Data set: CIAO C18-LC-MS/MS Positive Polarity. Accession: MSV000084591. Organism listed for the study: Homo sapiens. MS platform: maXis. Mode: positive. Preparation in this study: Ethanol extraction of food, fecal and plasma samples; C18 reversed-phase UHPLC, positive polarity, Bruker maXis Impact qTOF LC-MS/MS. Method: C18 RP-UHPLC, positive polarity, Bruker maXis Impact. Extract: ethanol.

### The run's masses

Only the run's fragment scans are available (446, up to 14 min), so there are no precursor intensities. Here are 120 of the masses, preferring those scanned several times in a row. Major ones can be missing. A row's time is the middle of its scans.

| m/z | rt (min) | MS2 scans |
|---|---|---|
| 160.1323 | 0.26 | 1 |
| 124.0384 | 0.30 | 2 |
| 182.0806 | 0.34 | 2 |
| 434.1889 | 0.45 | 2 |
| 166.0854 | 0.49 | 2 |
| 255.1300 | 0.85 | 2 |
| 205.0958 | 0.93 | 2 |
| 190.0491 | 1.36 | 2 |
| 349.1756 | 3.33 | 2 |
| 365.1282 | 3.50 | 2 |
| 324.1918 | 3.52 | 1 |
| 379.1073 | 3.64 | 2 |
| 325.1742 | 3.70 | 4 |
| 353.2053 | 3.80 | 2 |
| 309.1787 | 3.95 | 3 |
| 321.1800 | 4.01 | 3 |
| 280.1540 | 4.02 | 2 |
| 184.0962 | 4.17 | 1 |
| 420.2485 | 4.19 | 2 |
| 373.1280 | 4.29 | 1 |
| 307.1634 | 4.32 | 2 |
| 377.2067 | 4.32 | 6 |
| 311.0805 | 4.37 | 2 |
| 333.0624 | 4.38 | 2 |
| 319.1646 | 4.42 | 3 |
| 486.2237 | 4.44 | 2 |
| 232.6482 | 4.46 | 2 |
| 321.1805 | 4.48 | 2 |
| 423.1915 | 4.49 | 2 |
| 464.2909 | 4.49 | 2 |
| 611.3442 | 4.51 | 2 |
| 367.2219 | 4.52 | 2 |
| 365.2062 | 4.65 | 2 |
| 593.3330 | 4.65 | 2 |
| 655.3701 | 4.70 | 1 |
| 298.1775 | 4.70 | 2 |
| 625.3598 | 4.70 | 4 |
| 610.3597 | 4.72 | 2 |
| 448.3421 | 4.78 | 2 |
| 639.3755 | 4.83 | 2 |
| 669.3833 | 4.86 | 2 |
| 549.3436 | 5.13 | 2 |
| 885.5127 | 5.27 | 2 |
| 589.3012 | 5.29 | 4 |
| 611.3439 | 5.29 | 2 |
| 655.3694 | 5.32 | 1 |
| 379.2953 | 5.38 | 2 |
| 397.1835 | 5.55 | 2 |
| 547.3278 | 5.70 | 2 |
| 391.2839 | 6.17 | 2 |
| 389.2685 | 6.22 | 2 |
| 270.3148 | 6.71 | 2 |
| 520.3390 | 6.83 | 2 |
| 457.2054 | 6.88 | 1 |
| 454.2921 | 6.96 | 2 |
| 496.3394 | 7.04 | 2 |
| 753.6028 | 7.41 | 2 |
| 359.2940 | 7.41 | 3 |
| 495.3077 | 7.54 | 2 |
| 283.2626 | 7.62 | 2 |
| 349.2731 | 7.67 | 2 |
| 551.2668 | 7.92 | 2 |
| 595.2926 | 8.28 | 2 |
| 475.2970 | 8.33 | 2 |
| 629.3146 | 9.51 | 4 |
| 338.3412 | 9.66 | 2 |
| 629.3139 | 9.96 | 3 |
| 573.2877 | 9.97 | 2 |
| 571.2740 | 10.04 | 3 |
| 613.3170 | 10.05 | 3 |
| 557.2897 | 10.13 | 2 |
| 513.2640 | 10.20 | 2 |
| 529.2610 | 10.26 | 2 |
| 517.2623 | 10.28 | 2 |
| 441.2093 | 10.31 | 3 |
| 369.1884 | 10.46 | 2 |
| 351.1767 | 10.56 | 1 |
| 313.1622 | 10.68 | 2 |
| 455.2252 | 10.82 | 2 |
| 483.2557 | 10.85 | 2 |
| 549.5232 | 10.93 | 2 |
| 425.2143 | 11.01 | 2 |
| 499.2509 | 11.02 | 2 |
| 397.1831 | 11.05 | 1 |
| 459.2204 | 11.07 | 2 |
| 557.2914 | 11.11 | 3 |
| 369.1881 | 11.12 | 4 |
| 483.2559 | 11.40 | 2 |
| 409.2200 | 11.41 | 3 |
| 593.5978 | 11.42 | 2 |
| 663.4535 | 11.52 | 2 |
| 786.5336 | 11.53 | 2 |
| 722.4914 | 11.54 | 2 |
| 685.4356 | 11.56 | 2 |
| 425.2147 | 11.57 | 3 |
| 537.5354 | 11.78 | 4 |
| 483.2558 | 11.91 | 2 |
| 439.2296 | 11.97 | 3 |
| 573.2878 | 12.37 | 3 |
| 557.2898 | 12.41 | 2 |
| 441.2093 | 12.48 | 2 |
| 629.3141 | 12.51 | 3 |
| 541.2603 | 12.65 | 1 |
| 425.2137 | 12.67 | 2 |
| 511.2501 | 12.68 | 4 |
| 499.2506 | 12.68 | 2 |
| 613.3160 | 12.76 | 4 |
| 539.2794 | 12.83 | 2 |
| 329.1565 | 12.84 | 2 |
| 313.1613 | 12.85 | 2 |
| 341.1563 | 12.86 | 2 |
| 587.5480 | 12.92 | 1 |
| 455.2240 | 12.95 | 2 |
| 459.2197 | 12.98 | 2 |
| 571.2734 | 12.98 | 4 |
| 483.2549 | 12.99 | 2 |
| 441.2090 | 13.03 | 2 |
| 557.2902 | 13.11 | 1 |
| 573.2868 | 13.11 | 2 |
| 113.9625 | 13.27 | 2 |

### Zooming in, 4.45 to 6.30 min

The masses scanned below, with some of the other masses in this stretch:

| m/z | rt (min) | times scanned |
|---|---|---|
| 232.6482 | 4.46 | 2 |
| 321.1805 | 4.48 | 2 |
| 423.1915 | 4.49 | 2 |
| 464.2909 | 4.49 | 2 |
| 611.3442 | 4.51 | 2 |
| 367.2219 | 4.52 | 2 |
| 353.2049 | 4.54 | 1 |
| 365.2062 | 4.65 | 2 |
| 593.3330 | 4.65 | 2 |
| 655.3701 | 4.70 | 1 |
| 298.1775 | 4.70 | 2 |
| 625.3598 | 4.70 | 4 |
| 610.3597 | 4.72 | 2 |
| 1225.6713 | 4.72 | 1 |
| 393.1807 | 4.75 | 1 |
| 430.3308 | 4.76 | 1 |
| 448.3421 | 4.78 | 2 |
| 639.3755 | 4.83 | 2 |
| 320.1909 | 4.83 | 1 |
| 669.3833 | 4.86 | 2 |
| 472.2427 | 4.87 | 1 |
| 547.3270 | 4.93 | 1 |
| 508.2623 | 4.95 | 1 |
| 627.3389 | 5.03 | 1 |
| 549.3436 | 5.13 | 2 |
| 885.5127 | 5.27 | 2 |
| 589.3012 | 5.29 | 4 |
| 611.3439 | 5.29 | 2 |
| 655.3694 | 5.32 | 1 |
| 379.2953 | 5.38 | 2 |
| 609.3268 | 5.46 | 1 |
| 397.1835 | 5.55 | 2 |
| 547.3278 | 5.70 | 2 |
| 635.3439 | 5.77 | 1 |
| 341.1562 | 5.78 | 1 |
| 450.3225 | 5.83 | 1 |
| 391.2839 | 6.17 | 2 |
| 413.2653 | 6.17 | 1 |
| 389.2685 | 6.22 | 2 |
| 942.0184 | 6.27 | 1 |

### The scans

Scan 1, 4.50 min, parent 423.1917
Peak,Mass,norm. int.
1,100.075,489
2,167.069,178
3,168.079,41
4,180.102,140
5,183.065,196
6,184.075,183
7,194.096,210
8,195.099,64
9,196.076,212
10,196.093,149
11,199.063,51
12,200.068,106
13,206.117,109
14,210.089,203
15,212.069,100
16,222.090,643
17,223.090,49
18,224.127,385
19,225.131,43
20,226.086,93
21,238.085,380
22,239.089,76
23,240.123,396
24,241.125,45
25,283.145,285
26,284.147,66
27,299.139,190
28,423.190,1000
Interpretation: [M+H]+ of C24H26N2O5; a weak lead is COc1cc(O)ccc1OCCNCC(O)COc1cccc2[nH]c3ccccc3c12 or something close to it. Confidence 0.53. Class: Indoles and derivatives.
Peak assignments:
- 100.075 C5H10NO+
- 167.069 C9H11O3+
- 168.079 C12H10N+
- 184.075 C12H10NO+
- 194.096 C14H12N+
- 206.117 C12H16NO2+
- 210.089 C14H12NO+
- 212.069 C13H10NO2+
- 222.090 C15H12NO+
- 224.127 C12H18NO3+
- 238.085 C15H12NO2+
- 283.145 C22H19+
- 423.190 precursor
Structure candidates for C24H26N2O5 [M+H]+, most likely first:
- 43% COc1cc(O)ccc1OCCNCC(O)COc1cccc2[nH]c3ccccc3c12
- 29% COc1ccc(O)cc1OCCNCC(O)COc1cccc2[nH]c3ccccc3c12
- 28% none of these

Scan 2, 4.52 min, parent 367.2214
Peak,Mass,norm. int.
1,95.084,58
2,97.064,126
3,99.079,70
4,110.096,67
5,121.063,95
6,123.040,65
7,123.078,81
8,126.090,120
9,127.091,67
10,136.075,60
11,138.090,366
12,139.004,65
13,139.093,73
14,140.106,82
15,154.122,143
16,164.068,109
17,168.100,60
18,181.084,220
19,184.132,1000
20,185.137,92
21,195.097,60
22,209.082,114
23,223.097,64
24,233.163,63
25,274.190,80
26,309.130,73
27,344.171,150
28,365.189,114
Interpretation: Likely formula C19H30N2O5 ([M+H]+, ion C19H31N2O5+). A better scan would help confirm this. Confidence 0.86.
Peak assignments:
- 95.084 C7H11+
- 97.064 C6H9O+
- 99.079 C6H11O+
- 110.096 C7H12N+
- 121.063 C8H9O+
- 126.090 C7H12NO+
- 136.075 C8H10NO+
- 138.090 C8H12NO+
- 140.106 C8H14NO+
- 154.122 C9H16NO+
- 168.100 C9H14NO2+
- 184.132 C10H18NO2+
- 233.163 C14H21N2O+

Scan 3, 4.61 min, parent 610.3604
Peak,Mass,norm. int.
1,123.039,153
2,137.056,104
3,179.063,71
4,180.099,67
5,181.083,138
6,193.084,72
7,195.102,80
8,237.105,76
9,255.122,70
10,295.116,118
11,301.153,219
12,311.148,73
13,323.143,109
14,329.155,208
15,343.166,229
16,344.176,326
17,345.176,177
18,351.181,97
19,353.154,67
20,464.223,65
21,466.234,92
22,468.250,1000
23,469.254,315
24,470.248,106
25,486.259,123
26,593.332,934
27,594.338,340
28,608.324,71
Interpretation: Ion formula probably C33H48N5O6+. This ion alone may not settle the call. Confidence 0.82.
Peak assignments:
- 193.084 C11H13O3+
- 301.153 C17H21N2O3+
- 329.155 C14H23N3O6+•
- 343.166 C24H23O2+
- 344.176 C24H24O2+•
- 345.176 C17H23N5O3+•
- 466.234 C31H32NO3+
- 468.250 C31H34NO3+
- 470.248 C25H34N4O5+•
- 486.259 C31H36NO4+

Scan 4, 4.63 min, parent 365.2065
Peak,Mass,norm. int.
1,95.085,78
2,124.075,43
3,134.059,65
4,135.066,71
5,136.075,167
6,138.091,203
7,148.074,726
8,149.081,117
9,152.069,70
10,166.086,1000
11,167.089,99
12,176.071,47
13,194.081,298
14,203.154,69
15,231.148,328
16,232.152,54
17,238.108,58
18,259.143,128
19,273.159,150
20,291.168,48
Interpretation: Ion formula probably C19H29N2O5+. Confidence 0.75.
Peak assignments:
- 95.085 C7H11+
- 124.075 C7H10NO+
- 134.059 C8H8NO+
- 136.075 C8H10NO+
- 138.091 C8H12NO+
- 148.074 C9H10NO+
- 152.069 C8H10NO2+
- 166.086 C9H12NO2+
- 194.081 C10H12NO3+
- 203.154 C13H19N2+
- 231.148 C14H19N2O+
- 259.143 C15H19N2O2+
- 273.159 C16H21N2O2+ (C3H8O3 lost)
- 291.168 C16H23N2O3+ (C3H6O2 lost)

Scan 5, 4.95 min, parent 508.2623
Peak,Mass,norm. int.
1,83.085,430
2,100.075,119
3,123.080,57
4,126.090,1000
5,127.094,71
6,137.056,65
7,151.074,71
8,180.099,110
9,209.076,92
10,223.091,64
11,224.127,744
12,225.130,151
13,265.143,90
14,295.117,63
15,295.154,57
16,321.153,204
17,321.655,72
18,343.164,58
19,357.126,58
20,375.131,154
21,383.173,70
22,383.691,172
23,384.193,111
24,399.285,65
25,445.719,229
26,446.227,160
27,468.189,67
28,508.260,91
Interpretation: Small ions: 100.075 C5H10NO+, 83.085 C6H11+. Formula candidates: C23H39N3NaO8+, score 0.14.

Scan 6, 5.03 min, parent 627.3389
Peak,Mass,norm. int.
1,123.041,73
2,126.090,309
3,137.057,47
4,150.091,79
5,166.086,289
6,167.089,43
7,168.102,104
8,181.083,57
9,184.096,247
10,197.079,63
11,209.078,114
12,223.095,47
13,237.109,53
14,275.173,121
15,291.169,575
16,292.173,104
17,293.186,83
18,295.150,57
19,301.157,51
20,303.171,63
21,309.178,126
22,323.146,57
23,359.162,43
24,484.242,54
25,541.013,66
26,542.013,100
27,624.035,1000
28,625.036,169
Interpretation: Ion formula probably C33H47N4O8+. This ion alone may not settle the call. Confidence 0.56.
Peak assignments:
- 126.090 C7H12NO+
- 166.086 C9H12NO2+
- 168.102 C9H14NO2+
- 184.096 C9H14NO3+
- 275.173 C16H23N2O2+
- 291.169 C16H23N2O3+
- 303.171 C22H23O+
- 309.178 C16H25N2O4+
- 323.146 C17H23O6+
- 359.162 C24H23O3+

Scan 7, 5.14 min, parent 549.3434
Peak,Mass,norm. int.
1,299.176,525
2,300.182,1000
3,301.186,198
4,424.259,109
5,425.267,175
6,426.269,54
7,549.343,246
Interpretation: Likely formula C32H44N4O4 ([M+H]+, ion C32H45N4O4+). Confidence 0.89. Class: Tetrapyrroles and derivatives. A better scan would help confirm this.
Peak assignments:
- 300.182 C18H24N2O2+•
- 424.259 C30H34NO+
- 425.267 C27H37O4+
- 549.343 precursor

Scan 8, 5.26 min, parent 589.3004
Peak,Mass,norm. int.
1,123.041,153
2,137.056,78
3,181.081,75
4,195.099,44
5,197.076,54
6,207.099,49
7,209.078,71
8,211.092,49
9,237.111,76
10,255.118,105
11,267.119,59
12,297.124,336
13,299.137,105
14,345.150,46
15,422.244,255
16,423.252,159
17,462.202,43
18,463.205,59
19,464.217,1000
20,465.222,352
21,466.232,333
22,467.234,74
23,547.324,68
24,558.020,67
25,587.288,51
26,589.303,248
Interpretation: Likely formula C33H40N4O6 ([M+H]+, ion C33H41N4O6+). Confidence 0.91. Class: Tetrapyrroles and derivatives. A better scan would help confirm this.
Peak assignments:
- 299.137 C17H19N2O3+
- 422.244 C30H32NO+
- 462.202 C31H28NO3+
- 464.217 C31H30NO3+
- 589.303 precursor
Structure candidates for C33H40N4O6 [M+H]+, most likely first:
- 13% CC=C1C(=CC2=NC(=Cc3[nH]c(CC4NC(=O)C(CC)=C4C)c(C)c3CCC(=O)O)C(CCC(=O)O)=C2C)NC(=O)C1C (in silico)
- 87% none of these

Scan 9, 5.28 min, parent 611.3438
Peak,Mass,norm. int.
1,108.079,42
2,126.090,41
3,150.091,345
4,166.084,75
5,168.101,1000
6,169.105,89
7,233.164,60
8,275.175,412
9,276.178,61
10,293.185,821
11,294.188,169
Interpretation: Ion formula probably C33H47N4O7+. Confidence 0.85. Class: Tetrapyrroles and derivatives.
Peak assignments:
- 126.090 C7H12NO+
- 150.091 C9H12NO+
- 166.084 C9H12NO2+
- 168.101 C9H14NO2+
- 233.164 C14H21N2O+
- 293.185 C19H23N3+•

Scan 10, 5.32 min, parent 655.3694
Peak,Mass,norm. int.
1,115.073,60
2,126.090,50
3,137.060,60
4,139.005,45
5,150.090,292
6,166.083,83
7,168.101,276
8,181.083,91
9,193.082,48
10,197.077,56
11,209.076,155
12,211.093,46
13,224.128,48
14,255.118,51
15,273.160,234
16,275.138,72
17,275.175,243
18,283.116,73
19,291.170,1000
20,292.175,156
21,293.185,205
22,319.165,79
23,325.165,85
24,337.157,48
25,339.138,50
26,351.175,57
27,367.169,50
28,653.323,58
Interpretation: Likely formula C35H50N4O8 ([M+H]+, ion C35H51N4O8+). Confidence 0.81.
Peak assignments:
- 126.090 C7H12NO+
- 150.090 C9H12NO+
- 168.101 C9H14NO2+
- 275.138 C15H19N2O3+
- 275.175 C16H23N2O2+
- 291.170 C19H21N3+•
- 293.185 C16H25N2O3+
- 351.175 C14H27N2O8+

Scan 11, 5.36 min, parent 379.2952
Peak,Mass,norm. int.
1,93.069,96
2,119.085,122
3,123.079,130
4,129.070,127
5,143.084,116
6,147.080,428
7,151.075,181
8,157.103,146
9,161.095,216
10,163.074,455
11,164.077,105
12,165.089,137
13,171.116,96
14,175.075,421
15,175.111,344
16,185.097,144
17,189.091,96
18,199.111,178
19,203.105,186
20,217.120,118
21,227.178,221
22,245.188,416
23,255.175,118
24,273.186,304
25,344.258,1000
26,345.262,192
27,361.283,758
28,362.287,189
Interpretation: Ion formula probably C22H39N2O3+. Confidence 0.54.
Peak assignments:
- 93.069 C7H9+
- 119.085 C9H11+
- 129.070 C10H9+
- 143.084 C11H11+
- 147.080 C10H11O+
- 151.075 C9H11O2+
- 161.095 C11H13O+
- 163.074 C10H11O2+
- 165.089 C10H13O2+
- 171.116 C13H15+
- 175.111 C12H15O+
- 203.105 C13H15O2+
- 245.188 C17H25O+
- 361.283 C22H37N2O2+ (H2O lost)

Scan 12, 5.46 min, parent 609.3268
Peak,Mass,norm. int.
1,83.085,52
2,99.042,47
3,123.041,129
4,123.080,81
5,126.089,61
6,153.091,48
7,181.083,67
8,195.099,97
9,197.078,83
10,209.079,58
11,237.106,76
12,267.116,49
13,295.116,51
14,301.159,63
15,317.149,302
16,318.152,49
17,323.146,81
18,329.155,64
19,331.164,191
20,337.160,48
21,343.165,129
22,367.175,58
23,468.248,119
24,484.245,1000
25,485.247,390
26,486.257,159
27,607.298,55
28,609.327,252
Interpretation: Likely formula C33H44N4O7 ([M+H]+, ion C33H45N4O7+). Confidence 0.90. Class: Tetrapyrroles and derivatives. A better scan would help confirm this.
Peak assignments:
- 83.085 C6H11+
- 153.091 C9H13O2+
- 317.149 C20H19N3O+•
- 323.146 C17H23O6+
- 331.164 C18H23N2O4+
- 343.165 C22H21N3O+•
- 367.175 C20H23N4O3+
- 484.245 C31H34NO4+
- 486.257 C26H36N3O6+
- 609.327 precursor

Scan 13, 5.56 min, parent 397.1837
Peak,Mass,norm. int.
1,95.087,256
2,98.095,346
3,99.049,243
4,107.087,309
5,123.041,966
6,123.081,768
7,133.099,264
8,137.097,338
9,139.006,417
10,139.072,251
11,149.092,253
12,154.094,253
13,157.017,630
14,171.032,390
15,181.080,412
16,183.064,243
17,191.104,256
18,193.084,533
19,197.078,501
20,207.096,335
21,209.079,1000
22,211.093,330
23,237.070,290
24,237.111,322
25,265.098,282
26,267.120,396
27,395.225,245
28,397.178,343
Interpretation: Ion formula probably C18H30NaO8+. This spectrum alone may not be enough to confirm it.

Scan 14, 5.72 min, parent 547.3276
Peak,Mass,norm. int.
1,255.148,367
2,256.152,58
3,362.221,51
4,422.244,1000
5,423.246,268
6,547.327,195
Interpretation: Likely formula C32H42N4O4 ([M+H]+, ion C32H43N4O4+). Confidence 0.80. Class: Tetrapyrroles and derivatives.
Peak assignments:
- 255.148 C16H19N2O+
- 362.221 C23H28N3O+
- 422.244 C30H32NO+
- 547.327 precursor

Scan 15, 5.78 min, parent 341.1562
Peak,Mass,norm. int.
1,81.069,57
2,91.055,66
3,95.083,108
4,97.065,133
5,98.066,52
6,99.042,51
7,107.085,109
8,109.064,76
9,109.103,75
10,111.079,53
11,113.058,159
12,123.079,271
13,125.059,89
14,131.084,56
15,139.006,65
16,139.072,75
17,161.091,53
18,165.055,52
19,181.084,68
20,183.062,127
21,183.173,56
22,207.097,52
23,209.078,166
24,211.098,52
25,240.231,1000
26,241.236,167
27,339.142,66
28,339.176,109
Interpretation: Ion formula probably C15H26NaO7+. This spectrum alone may not be enough to confirm it. Some main peaks are unassigned, so the spectrum may be mixed.

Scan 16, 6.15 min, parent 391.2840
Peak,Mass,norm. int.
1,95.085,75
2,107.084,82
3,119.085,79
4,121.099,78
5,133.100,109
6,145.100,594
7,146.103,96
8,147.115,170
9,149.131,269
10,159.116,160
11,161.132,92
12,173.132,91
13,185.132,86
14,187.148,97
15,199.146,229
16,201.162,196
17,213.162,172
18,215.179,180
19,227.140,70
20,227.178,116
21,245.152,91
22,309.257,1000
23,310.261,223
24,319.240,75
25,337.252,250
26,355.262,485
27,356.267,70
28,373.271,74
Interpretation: Putatively 12-Ketolithocholic acid (C24H38O4, [M+H]+): CC(CCC(=O)O)C1CCC2C3CCC4CC(O)CCC4(C)C3CC(=O)C12C. (Steroids and steroid derivatives).
Peak assignments:
- 95.085 C7H11+
- 107.084 C8H11+
- 119.085 C9H11+
- 133.100 C10H13+
- 145.100 C11H13+
- 147.115 C11H15+
- 149.131 C11H17+
- 159.116 C12H15+
- 161.132 C12H17+
- 199.146 C15H19+
- 201.162 C15H21+
- 213.162 C16H21+
- 227.178 C17H23+
- 245.152 C16H21O2+
- 319.240 C24H31+
- 355.262 C24H35O2+ (2 H2O lost)
- 373.271 C24H37O3+ (H2O lost)

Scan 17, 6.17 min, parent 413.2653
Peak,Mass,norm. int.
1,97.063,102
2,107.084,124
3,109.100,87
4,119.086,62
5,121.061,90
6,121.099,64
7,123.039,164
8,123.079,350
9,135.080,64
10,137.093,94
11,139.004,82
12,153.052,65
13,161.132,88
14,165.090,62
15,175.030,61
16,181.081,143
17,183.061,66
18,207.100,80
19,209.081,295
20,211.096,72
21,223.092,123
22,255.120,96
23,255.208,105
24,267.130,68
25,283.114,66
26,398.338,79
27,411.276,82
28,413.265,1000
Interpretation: Appears at about the same time as scan 16, and together they fit one molecule, C24H38O4, as [M+H]+ there and [M+Na]+ here. The ion is then C24H38NaO4+.
Peak assignments:
- 97.063 C6H9O+
- 107.084 C8H11+
- 109.100 C8H13+
- 121.061 C6H10NaO+
- 135.080 C9H11O+
- 137.093 C7H14NaO+
- 153.052 C6H10NaO3+
- 165.090 C10H13O2+
- 207.100 C12H15O3+
- 211.096 C11H15O4+
- 223.092 C10H16NaO4+
- 255.208 C19H27+
- 413.265 precursor

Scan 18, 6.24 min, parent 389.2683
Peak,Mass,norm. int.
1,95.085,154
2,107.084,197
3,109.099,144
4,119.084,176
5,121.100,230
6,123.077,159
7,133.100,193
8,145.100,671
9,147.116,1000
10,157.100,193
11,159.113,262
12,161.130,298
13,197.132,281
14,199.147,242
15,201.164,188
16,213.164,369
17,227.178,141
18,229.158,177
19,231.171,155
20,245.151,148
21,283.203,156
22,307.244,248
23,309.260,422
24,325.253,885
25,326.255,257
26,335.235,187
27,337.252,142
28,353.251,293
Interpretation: [M+H]+ of C24H36O4; best candidate, uncertain: 3,12-Diketocholanic acid, CC(CCC(=O)O)C1CCC2C3CCC4CC(=O)CCC4(C)C3CC(=O)C12C. Confidence 0.66. Class: Steroids and steroid derivatives.
Peak assignments:
- 95.085 C7H11+
- 107.084 C8H11+
- 119.084 C9H11+
- 121.100 C9H13+
- 133.100 C10H13+
- 145.100 C11H13+
- 147.116 C11H15+
- 157.100 C12H13+
- 161.130 C12H17+
- 197.132 C15H17+
- 199.147 C15H19+
- 227.178 C17H23+
- 229.158 C16H21O+
- 245.151 C16H21O2+
- 283.203 C20H27O+
- 335.235 C24H31O+ (3 H2O lost)
Structure candidates for C24H36O4 [M+H]+, most likely first:
- 66% 3,12-Diketocholanic acid, CC(CCC(=O)O)C1CCC2C3CCC4CC(=O)CCC4(C)C3CC(=O)C12C
- 3% 7,12-Dioxo-5beta-cholan-24-oic acid, CC(CCC(=O)O)C1CCC2C3C(=O)CC4CCCCC4(C)C3CC(=O)C12C
- 31% none of these

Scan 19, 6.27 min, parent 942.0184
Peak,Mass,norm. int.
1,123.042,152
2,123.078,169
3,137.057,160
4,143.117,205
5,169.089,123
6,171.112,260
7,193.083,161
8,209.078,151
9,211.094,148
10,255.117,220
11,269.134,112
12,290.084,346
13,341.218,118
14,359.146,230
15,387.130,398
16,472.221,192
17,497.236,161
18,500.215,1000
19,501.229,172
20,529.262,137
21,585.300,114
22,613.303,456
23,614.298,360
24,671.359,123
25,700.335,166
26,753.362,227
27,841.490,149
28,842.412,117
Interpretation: Small ions: 171.112 C8H15N2O2+, 143.117 C7H15N2O+.

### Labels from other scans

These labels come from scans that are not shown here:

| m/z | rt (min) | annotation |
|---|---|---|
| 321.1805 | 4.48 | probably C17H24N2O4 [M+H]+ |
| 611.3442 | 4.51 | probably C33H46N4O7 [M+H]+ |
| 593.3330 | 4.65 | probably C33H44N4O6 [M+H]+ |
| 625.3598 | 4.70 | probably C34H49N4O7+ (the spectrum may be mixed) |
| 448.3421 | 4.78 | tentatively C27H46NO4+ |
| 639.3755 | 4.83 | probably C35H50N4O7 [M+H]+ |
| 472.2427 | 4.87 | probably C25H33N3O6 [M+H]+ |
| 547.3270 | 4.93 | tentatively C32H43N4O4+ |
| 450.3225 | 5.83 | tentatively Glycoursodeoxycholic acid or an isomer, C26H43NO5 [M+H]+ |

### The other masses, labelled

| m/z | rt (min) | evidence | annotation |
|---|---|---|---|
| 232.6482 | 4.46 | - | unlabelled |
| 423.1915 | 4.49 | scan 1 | tentatively COc1cc(O)ccc1OCCNCC(O)COc1cccc2[nH]c3ccccc3c12 or an isomer, C24H26N2O5 [M+H]+ |
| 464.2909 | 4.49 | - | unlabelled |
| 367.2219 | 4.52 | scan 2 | probably C19H30N2O5 [M+H]+ |
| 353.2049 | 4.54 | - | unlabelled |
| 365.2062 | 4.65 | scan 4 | tentatively C19H29N2O5+ |
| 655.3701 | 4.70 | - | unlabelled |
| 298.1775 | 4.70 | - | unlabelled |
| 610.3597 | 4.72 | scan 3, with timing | probably [M+NH4]+ of the molecule that gives 593.3330 (C33H44N4O6) |
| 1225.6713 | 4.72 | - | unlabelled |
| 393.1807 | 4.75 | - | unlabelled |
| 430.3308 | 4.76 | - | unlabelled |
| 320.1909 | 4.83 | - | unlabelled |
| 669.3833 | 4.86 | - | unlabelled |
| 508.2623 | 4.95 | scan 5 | unlabelled |
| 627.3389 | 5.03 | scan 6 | tentatively C33H47N4O8+ |
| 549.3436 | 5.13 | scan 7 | probably C32H44N4O4 [M+H]+ |
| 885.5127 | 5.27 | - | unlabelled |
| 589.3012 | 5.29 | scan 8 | probably C33H40N4O6 [M+H]+ |
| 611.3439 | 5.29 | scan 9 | tentatively C33H47N4O7+ |
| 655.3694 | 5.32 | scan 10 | probably C35H50N4O8 [M+H]+ |
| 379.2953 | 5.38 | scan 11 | tentatively C22H39N2O3+ |
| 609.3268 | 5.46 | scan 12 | probably C33H44N4O7 [M+H]+ |
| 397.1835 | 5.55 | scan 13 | tentatively C18H30NaO8+ |
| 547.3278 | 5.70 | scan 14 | probably C32H42N4O4 [M+H]+ |
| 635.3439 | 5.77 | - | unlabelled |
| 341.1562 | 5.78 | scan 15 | tentatively C15H26NaO7+ (the spectrum may be mixed) |
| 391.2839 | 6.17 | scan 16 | putatively 12-Ketolithocholic acid, C24H38O4 [M+H]+ |
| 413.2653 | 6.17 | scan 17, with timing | probably [M+Na]+ of the molecule that gives 391.2839 (putatively 12-Ketolithocholic acid) |
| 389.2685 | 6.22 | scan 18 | tentatively 3,12-Diketocholanic acid, C24H36O4 [M+H]+ |
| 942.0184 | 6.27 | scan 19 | unlabelled |

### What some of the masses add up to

- At 4.65 min, 2 masses probably come from one molecule, C33H44N4O6: 593.3330 [M+H]+ and 610.3597 [M+NH4]+.
- At 6.17 min, 2 masses probably come from one molecule, putatively 12-Ketolithocholic acid (C24H38O4): 391.2839 [M+H]+ and 413.2653 [M+Na]+.